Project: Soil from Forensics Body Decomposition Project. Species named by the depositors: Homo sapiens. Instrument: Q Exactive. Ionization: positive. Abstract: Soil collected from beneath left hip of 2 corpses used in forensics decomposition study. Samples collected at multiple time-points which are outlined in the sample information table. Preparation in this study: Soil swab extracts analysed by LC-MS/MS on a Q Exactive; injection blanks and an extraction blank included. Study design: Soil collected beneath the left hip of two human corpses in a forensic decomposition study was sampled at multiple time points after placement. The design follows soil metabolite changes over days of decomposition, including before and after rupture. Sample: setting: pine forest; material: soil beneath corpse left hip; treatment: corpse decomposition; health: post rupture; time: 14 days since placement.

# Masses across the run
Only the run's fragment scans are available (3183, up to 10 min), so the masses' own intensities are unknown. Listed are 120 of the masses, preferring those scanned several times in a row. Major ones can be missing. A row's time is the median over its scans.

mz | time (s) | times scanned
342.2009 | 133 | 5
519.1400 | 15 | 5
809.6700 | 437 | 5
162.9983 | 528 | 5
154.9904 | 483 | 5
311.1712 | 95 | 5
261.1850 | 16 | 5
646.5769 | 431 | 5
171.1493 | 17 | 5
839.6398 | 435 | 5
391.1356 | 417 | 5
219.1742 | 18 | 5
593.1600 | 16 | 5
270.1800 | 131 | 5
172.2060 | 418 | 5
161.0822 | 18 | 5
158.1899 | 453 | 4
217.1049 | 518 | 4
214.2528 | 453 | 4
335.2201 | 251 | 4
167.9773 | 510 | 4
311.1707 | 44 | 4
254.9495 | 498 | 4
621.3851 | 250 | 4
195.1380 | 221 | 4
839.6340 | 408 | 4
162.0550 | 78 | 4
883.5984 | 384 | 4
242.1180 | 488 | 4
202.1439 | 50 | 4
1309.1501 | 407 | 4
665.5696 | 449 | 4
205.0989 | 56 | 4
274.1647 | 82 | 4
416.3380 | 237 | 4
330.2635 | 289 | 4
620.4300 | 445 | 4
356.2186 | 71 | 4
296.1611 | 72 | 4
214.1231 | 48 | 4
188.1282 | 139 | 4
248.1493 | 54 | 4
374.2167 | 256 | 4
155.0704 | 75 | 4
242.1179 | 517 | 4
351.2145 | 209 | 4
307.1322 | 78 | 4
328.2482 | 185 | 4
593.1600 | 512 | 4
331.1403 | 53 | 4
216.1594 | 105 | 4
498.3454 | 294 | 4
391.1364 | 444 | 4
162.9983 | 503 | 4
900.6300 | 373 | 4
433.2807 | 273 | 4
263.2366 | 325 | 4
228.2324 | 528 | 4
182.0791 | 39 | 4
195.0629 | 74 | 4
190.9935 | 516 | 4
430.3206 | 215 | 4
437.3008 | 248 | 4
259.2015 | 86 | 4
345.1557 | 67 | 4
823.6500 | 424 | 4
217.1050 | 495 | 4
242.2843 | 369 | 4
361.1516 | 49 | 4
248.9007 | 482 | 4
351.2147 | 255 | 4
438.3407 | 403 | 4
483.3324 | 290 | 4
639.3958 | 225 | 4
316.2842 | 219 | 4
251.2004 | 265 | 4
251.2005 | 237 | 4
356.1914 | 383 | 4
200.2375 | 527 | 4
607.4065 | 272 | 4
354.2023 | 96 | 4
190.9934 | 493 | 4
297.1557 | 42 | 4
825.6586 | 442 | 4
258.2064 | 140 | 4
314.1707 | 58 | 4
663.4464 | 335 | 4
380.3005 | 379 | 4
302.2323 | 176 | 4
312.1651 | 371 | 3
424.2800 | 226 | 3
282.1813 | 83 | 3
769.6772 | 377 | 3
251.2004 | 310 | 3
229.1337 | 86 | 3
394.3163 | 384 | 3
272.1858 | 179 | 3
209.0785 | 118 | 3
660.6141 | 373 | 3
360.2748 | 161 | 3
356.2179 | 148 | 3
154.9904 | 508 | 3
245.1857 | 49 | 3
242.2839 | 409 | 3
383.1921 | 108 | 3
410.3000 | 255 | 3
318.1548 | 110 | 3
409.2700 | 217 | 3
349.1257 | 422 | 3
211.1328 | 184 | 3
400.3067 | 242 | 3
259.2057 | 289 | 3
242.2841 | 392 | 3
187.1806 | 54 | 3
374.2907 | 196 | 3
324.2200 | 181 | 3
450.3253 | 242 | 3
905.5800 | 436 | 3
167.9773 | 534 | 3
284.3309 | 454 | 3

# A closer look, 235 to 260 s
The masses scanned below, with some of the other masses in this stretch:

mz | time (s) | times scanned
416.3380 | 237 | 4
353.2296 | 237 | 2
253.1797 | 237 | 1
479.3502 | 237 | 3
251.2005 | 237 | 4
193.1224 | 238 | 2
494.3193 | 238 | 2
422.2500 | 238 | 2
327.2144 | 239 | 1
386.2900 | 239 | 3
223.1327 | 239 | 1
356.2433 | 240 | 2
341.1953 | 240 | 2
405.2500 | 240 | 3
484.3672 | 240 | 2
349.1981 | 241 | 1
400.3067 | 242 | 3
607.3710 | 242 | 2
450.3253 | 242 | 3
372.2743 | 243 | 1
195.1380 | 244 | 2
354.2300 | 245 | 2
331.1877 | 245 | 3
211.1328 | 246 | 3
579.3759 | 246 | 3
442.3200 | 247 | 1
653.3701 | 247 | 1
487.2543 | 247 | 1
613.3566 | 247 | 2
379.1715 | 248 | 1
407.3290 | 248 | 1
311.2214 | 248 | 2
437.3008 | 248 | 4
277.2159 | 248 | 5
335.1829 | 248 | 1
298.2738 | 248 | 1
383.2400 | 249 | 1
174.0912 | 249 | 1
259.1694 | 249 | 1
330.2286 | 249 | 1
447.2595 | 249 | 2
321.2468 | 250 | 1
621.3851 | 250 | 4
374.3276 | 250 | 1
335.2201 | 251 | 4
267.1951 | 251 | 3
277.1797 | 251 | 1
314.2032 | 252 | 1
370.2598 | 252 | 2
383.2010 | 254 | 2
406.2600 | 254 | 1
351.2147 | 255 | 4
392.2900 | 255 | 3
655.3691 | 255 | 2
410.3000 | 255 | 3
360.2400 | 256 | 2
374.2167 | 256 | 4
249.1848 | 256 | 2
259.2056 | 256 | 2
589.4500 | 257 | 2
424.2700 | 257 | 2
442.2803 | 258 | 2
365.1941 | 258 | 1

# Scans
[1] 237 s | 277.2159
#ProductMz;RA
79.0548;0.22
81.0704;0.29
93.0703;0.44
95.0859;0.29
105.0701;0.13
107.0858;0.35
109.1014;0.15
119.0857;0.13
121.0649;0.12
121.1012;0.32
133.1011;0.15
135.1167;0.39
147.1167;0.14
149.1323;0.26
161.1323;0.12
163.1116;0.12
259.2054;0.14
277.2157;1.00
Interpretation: Ion formula C18H29O2+; adduct and structure open.
Peak formulas, by exact mass: 79.0548: C6H7+; 81.0704: C6H9+; 93.0703: C7H9+; 95.0859: C7H11+; 105.0701: C8H9+; 107.0858: C8H11+; 109.1014: C8H13+; 119.0857: C9H11+; 121.0649: C8H9O+; 135.1167: C10H15+; 147.1167: C11H15+; 149.1323: C11H17+; 161.1323: C12H17+; 163.1116: C11H15O+; 259.2054: C18H27O+; 277.2157: C18H29O2+ precursor

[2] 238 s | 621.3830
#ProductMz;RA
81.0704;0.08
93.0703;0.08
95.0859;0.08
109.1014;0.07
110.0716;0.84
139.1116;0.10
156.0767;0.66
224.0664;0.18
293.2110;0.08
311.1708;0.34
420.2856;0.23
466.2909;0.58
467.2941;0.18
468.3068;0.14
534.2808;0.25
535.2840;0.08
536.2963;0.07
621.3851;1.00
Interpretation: Low-mass fragments fit 156.0767 C6H10N3O2+, 110.0716 C5H8N3+, 109.1014 C8H13+, 95.0859 C7H11+, 93.0703 C7H9+, 81.0704 C6H9+. Often a marker: 110.0716 (histidine immonium); isomers are possible. No confident formula. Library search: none.

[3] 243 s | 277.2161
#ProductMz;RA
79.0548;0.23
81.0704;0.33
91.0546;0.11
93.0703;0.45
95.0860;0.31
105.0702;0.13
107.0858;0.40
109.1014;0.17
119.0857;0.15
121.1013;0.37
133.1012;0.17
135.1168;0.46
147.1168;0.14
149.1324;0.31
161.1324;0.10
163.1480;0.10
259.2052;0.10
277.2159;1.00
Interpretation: Ion formula C18H29O2+; adduct and structure open.
Peak formulas, by exact mass: 79.0548: C6H7+; 81.0704: C6H9+; 91.0546: C7H7+; 93.0703: C7H9+; 95.0860: C7H11+; 105.0702: C8H9+; 107.0858: C8H11+; 109.1014: C8H13+; 119.0857: C9H11+; 135.1168: C10H15+; 147.1168: C11H15+; 149.1324: C11H17+; 161.1324: C12H17+; 163.1480: C12H19+; 259.2052: C18H27O+; 277.2159: C18H29O2+ precursor

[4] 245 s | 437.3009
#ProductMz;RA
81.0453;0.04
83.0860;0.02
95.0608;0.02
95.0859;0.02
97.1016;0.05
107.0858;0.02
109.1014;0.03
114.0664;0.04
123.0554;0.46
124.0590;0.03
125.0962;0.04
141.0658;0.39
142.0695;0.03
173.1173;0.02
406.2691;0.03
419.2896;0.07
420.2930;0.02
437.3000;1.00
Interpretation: Likely formula C24H40N2O5 ([M+H]+, ion C24H41N2O5+).
Peak formulas, by exact mass: 81.0453: C4H5N2+; 83.0860: C6H11+; 95.0608: C5H7N2+; 95.0859: C7H11+; 97.1016: C7H13+; 107.0858: C8H11+; 109.1014: C8H13+; 123.0554: C6H7N2O+; 141.0658: C6H9N2O2+; 173.1173: C9H17O3+; 419.2896: C24H39N2O4+; 437.3000: C24H41N2O5+ precursor

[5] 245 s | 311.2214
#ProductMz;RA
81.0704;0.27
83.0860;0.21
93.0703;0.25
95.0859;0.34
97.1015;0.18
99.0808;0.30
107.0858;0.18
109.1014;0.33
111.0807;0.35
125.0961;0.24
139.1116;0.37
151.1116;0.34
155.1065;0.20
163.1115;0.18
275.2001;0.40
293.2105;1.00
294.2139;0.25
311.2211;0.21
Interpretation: Ion formula C18H31O4+; adduct and structure open.
Peak formulas, by exact mass: 81.0704: C6H9+; 83.0860: C6H11+; 93.0703: C7H9+; 95.0859: C7H11+; 97.1015: C7H13+; 99.0808: C6H11O+; 107.0858: C8H11+; 109.1014: C8H13+; 111.0807: C7H11O+; 139.1116: C9H15O+; 151.1116: C10H15O+; 155.1065: C9H15O2+; 163.1115: C11H15O+; 275.2001: C18H27O2+; 293.2105: C18H29O3+; 311.2211: C18H31O4+ precursor

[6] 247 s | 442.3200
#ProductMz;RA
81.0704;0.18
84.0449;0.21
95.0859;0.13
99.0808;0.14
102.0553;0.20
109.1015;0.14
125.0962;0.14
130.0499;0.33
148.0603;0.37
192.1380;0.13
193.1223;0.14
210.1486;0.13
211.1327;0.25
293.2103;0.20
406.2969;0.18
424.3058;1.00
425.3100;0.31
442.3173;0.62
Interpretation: Low-mass fragments fit 130.0499 C5H8NO3+, 109.1015 C8H13+, 102.0553 C4H8NO2+, 99.0808 C6H11O+, 95.0859 C7H11+, 84.0449 C4H6NO+, 81.0704 C6H9+. Often a marker: 84.0449 (glutamate or glutamine fragment); isomers are possible. No confident formula. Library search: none.

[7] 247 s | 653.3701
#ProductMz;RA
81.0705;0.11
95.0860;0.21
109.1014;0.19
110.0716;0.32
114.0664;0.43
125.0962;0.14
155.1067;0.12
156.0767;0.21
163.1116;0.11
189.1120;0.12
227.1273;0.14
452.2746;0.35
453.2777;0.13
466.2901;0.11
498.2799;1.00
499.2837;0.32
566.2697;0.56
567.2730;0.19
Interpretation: Low-mass fragments fit 156.0767 C6H10N3O2+, 155.1067 C9H15O2+, 114.0664 C4H8N3O+, 110.0716 C5H8N3+, 109.1014 C8H13+, 95.0860 C7H11+, 81.0705 C6H9+. Often a marker: 110.0716 (histidine immonium); isomers are possible. No confident formula. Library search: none.

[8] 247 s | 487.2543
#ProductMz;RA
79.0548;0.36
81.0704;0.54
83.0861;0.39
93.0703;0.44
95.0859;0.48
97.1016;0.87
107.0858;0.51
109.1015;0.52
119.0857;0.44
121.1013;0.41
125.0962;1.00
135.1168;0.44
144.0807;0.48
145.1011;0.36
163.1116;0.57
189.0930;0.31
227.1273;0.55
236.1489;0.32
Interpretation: Low-mass fragments fit 145.1011 C11H13+, 144.0807 C10H10N+, 135.1168 C10H15+, 119.0857 C9H11+, 109.1015 C8H13+, 107.0858 C8H11+, 97.1016 C7H13+, 95.0859 C7H11+, 93.0703 C7H9+, 83.0861 C6H11+, 81.0704 C6H9+, 79.0548 C6H7+. Formula candidates: C25H35N4O6+, score 0.11. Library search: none.

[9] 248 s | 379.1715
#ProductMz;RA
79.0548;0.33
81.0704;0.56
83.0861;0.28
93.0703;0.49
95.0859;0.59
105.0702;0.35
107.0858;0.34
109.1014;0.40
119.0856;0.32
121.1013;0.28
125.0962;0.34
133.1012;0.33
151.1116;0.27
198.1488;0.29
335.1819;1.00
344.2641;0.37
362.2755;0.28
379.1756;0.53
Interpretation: Likely formula C18H28O7 ([M+Na]+, ion C18H28NaO7+). This ion alone may not settle the call.
Peak formulas, by exact mass: 79.0548: C6H7+; 81.0704: C6H9+; 83.0861: C6H11+; 93.0703: C7H9+; 95.0859: C7H11+; 105.0702: C8H9+; 107.0858: C8H11+; 109.1014: C8H13+; 119.0856: C9H11+; 151.1116: C10H15O+; 379.1756: C18H28NaO7+ precursor

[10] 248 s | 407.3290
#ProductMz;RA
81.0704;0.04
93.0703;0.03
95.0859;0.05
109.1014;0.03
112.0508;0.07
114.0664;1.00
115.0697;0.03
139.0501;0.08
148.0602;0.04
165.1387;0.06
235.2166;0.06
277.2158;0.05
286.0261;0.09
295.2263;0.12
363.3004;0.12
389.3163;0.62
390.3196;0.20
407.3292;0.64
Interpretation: Low-mass fragments fit 165.1387 C10H17N2+, 139.0501 C6H7N2O2+, 114.0664 C4H8N3O+, 112.0508 C4H6N3O+. No confident formula. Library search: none.

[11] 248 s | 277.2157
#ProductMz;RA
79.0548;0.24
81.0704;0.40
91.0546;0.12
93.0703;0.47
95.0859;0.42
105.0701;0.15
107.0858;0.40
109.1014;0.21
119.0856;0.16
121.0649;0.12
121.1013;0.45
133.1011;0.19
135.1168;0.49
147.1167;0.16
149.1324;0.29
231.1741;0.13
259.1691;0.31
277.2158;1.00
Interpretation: Ion formula C18H29O2+; adduct and structure open. Likely class: Fatty Acyls.
Peak formulas, by exact mass: 79.0548: C6H7+; 81.0704: C6H9+; 91.0546: C7H7+; 93.0703: C7H9+; 95.0859: C7H11+; 105.0701: C8H9+; 107.0858: C8H11+; 109.1014: C8H13+; 119.0856: C9H11+; 121.0649: C8H9O+; 135.1168: C10H15+; 147.1167: C11H15+; 149.1324: C11H17+; 231.1741: C16H23O+; 277.2158: C18H29O2+ precursor

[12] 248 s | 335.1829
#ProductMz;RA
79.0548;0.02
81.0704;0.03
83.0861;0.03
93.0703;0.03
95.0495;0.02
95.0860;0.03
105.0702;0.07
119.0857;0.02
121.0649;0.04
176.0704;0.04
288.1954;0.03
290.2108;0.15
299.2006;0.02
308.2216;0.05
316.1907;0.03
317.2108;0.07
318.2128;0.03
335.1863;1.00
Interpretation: Low-mass fragments fit 121.0649 C8H9O+, 119.0857 C9H11+, 105.0702 C8H9+, 95.0860 C7H11+, 95.0495 C6H7O+, 93.0703 C7H9+, 83.0861 C6H11+, 81.0704 C6H9+, 79.0548 C6H7+. No confident formula. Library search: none.

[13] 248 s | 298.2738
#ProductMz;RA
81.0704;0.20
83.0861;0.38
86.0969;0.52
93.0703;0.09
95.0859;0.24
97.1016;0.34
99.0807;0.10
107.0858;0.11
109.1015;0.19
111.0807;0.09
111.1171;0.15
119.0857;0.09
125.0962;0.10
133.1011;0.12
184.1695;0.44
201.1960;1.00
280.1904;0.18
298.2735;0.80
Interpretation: Tentative composition C18H36NO2+.
Peak formulas, by exact mass: 81.0704: C6H9+; 83.0861: C6H11+; 86.0969: C5H12N+; 93.0703: C7H9+; 95.0859: C7H11+; 97.1016: C7H13+; 99.0807: C6H11O+; 107.0858: C8H11+; 109.1015: C8H13+; 111.0807: C7H11O+; 111.1171: C8H15+; 119.0857: C9H11+; 184.1695: C11H22NO+; 298.2735: C18H36NO2+ precursor

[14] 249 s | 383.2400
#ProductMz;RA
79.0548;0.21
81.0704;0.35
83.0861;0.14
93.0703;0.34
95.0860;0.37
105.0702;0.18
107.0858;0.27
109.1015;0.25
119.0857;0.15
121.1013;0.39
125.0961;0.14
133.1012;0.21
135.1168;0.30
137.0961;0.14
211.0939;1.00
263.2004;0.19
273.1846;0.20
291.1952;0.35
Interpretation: Low-mass fragments fit 137.0961 C9H13O+, 135.1168 C10H15+, 119.0857 C9H11+, 109.1015 C8H13+, 107.0858 C8H11+, 105.0702 C8H9+, 95.0860 C7H11+, 93.0703 C7H9+, 83.0861 C6H11+, 81.0704 C6H9+, 79.0548 C6H7+. Formula candidates: C19H36NaO6+, score 0.12. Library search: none.

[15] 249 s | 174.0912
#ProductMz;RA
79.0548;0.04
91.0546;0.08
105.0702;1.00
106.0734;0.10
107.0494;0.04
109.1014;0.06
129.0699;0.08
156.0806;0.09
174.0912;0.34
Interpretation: Ion formula C11H12NO+; adduct and structure open.
Peak formulas, by exact mass: 79.0548: C6H7+; 91.0546: C7H7+; 105.0702: C8H9+; 107.0494: C7H7O+; 129.0699: C10H9+; 156.0806: C11H10N+; 174.0912: C11H12NO+ precursor

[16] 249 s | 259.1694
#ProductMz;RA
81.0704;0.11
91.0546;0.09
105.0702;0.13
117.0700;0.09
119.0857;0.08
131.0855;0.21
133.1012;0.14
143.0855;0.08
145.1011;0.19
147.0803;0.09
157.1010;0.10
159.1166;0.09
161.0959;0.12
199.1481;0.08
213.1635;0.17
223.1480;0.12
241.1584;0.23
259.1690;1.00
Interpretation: Ion formula C17H23O2+; adduct and structure open.
Peak formulas, by exact mass: 81.0704: C6H9+; 91.0546: C7H7+; 105.0702: C8H9+; 117.0700: C9H9+; 119.0857: C9H11+; 131.0855: C10H11+; 143.0855: C11H11+; 145.1011: C11H13+; 147.0803: C10H11O+; 157.1010: C12H13+; 159.1166: C12H15+; 161.0959: C11H13O+; 199.1481: C15H19+; 213.1635: C16H21+; 223.1480: C17H19+; 241.1584: C17H21O+; 259.1690: C17H23O2+ precursor

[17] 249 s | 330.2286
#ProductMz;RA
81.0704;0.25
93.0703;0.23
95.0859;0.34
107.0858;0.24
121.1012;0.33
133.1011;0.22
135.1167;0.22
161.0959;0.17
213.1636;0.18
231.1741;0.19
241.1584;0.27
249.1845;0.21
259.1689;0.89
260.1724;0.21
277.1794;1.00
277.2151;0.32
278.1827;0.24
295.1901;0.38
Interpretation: Likely formula C17H28O5 ([M+NH4]+, ion C17H32NO5+).
Peak formulas, by exact mass: 81.0704: C6H9+; 93.0703: C7H9+; 95.0859: C7H11+; 107.0858: C8H11+; 135.1167: C10H15+; 161.0959: C11H13O+; 213.1636: C16H21+; 231.1741: C16H23O+; 241.1584: C17H21O+; 249.1845: C16H25O2+; 259.1689: C17H23O2+; 277.1794: C17H25O3+; 295.1901: C17H27O4+

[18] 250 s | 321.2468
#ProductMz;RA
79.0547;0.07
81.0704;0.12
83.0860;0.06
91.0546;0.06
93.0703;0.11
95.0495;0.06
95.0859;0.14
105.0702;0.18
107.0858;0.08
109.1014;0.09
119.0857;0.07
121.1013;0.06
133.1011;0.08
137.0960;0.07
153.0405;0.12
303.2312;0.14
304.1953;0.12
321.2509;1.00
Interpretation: Low-mass fragments fit 119.0857 C9H11+, 109.1014 C8H13+, 107.0858 C8H11+, 105.0702 C8H9+, 95.0859 C7H11+, 95.0495 C6H7O+, 93.0703 C7H9+, 91.0546 C7H7+, 83.0860 C6H11+, 81.0704 C6H9+, 79.0547 C6H7+. Often a marker: 91.0546 (benzyl or tropylium); isomers are possible. No confident formula. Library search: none.

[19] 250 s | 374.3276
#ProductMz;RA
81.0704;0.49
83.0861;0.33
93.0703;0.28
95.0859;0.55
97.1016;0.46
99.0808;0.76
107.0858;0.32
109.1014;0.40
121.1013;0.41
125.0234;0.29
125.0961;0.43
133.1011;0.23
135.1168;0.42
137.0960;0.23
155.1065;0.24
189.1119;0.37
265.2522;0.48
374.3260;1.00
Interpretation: Tentative composition C21H44NO4+.
Peak formulas, by exact mass: 81.0704: C6H9+; 83.0861: C6H11+; 93.0703: C7H9+; 95.0859: C7H11+; 97.1016: C7H13+; 99.0808: C6H11O+; 107.0858: C8H11+; 109.1014: C8H13+; 135.1168: C10H15+; 137.0960: C9H13O+; 155.1065: C9H15O2+; 189.1119: C9H17O4+; 265.2522: C18H33O+; 374.3260: C21H44NO4+ precursor

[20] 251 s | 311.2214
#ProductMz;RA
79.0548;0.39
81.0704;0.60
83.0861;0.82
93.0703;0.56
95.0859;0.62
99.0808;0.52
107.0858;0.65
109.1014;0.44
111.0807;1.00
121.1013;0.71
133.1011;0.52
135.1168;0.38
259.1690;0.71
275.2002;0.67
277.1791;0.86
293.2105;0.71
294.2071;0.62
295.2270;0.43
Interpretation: Ion formula C18H31O4+; adduct and structure open.
Peak formulas, by exact mass: 79.0548: C6H7+; 81.0704: C6H9+; 83.0861: C6H11+; 93.0703: C7H9+; 95.0859: C7H11+; 99.0808: C6H11O+; 107.0858: C8H11+; 109.1014: C8H13+; 111.0807: C7H11O+; 135.1168: C10H15+; 259.1690: C17H23O2+; 275.2002: C18H27O2+; 293.2105: C18H29O3+

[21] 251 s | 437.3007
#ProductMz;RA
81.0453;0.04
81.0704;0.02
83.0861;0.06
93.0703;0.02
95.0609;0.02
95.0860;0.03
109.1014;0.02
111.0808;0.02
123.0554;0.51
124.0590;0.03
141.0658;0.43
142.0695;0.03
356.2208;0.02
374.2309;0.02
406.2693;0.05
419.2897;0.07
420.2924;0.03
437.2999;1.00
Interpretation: Likely formula C24H40N2O5 ([M+H]+, ion C24H41N2O5+).
Peak formulas, by exact mass: 81.0453: C4H5N2+; 81.0704: C6H9+; 83.0861: C6H11+; 95.0609: C5H7N2+; 95.0860: C7H11+; 109.1014: C8H13+; 111.0808: C7H11O+; 123.0554: C6H7N2O+; 141.0658: C6H9N2O2+; 419.2897: C24H39N2O4+; 437.2999: C24H41N2O5+ precursor

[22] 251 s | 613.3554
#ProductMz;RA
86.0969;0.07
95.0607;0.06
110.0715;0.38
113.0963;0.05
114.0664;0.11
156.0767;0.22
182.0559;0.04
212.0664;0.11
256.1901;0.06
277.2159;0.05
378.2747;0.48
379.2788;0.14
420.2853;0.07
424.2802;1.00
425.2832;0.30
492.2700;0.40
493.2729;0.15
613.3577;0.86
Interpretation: Low-mass fragments fit 156.0767 C6H10N3O2+, 114.0664 C4H8N3O+, 110.0715 C5H8N3+, 95.0607 C5H7N2+, 86.0969 C5H12N+. Often a marker: 110.0715 (histidine immonium); isomers are possible. Formula candidates: C28H49N6O9+, score 0.14. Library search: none.

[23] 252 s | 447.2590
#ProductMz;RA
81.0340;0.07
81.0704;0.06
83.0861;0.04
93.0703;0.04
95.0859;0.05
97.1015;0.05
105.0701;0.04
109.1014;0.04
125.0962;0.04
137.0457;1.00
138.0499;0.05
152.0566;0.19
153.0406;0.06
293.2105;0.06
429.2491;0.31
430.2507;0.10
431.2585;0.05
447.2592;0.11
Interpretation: Precursor loses H2O to 429.2491. Formula candidates: C23H43O4S2+, score 0.77; C23H35N4O5+, score 0.16. Top candidate: [M+H]+ of C23H42O4S2. Assuming C23H43O4S2+: peaks explained: 429.2491 C23H41O3S2+, 293.2105 C18H29O3+, 153.0406 C5H13OS2+, 137.0457 C5H13S2+, 105.0701 C8H9+, 97.1015 C7H13+, 95.0859 C7H11+, 93.0703 C7H9+, 81.0704 C6H9+, 81.0340 C5H5O+. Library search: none.

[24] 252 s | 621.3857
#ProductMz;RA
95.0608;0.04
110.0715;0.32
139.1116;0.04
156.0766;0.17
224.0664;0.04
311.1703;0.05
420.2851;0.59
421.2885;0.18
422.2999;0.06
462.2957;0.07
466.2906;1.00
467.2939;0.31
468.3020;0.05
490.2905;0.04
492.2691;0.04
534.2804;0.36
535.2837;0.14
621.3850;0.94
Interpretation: Low-mass fragments fit 156.0766 C6H10N3O2+, 110.0715 C5H8N3+. Often a marker: 110.0715 (histidine immonium); isomers are possible. No confident formula. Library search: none.

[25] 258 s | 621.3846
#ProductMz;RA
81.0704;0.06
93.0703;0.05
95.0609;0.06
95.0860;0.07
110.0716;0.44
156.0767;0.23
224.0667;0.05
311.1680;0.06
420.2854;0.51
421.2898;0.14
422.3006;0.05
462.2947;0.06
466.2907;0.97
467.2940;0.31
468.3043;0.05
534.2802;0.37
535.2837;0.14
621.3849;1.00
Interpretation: Low-mass fragments fit 156.0767 C6H10N3O2+, 110.0716 C5H8N3+, 95.0860 C7H11+, 95.0609 C5H7N2+, 81.0704 C6H9+. Often a marker: 110.0716 (histidine immonium); isomers are possible. No confident formula. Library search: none.

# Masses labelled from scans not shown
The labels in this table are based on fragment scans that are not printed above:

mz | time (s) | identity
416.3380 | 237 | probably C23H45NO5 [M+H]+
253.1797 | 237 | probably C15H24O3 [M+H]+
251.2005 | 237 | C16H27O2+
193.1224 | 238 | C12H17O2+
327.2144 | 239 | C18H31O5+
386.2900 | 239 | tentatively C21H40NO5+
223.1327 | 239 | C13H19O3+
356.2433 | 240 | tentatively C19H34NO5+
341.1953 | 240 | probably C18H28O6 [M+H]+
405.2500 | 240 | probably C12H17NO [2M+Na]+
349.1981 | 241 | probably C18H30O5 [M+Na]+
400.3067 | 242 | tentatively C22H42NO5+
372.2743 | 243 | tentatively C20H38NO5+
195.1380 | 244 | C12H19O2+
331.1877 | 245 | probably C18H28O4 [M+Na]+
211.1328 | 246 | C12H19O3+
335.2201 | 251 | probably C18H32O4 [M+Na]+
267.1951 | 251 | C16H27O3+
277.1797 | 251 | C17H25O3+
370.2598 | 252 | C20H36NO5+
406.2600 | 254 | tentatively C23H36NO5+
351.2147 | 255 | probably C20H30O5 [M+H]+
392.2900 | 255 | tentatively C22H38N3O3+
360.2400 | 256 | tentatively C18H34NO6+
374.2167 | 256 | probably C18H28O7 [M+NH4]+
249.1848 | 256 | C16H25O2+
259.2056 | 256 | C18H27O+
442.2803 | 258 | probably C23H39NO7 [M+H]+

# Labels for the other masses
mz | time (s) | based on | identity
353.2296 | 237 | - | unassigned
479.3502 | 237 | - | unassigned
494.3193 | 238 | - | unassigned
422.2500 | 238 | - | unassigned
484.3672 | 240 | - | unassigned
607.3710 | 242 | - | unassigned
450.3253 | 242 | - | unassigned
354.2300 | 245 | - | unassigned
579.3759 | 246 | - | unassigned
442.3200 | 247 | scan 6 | unassigned
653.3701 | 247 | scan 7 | unassigned
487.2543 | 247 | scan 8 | unassigned
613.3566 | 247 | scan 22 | unassigned
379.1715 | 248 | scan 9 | probably C18H28O7 [M+Na]+
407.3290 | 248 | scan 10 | unassigned
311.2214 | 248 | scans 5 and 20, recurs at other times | C18H31O4+ (perhaps background, or a peak's tail)
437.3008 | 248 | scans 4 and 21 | probably C24H40N2O5 [M+H]+
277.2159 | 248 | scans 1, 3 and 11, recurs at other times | C18H29O2+ (perhaps background, or a peak's tail)
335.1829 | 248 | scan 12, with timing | probably [M+Na]+ of the molecule that gives 330.2286 (C17H28O5)
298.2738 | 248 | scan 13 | tentatively C18H36NO2+
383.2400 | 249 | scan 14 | unassigned
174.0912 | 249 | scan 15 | C11H12NO+
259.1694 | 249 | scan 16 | C17H23O2+
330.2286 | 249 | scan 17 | probably C17H28O5 [M+NH4]+
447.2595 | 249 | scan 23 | unassigned
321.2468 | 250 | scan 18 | unassigned
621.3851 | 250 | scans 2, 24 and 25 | unassigned
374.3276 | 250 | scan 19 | tentatively C21H44NO4+
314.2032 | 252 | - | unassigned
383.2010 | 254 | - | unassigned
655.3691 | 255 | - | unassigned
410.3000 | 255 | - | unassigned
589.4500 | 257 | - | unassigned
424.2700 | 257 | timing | probably [M+H-H2O]+ of the molecule that gives 442.2803 (C23H39NO7)
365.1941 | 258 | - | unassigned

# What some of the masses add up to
- At 249 s, 2 masses probably come from one molecule, C17H28O5: 330.2286 [M+NH4]+ and 335.1829 [M+Na]+.
- At 258 s, 2 masses probably come from one molecule, C23H39NO7: 442.2803 [M+H]+ and 424.2700 [M+H-H2O]+.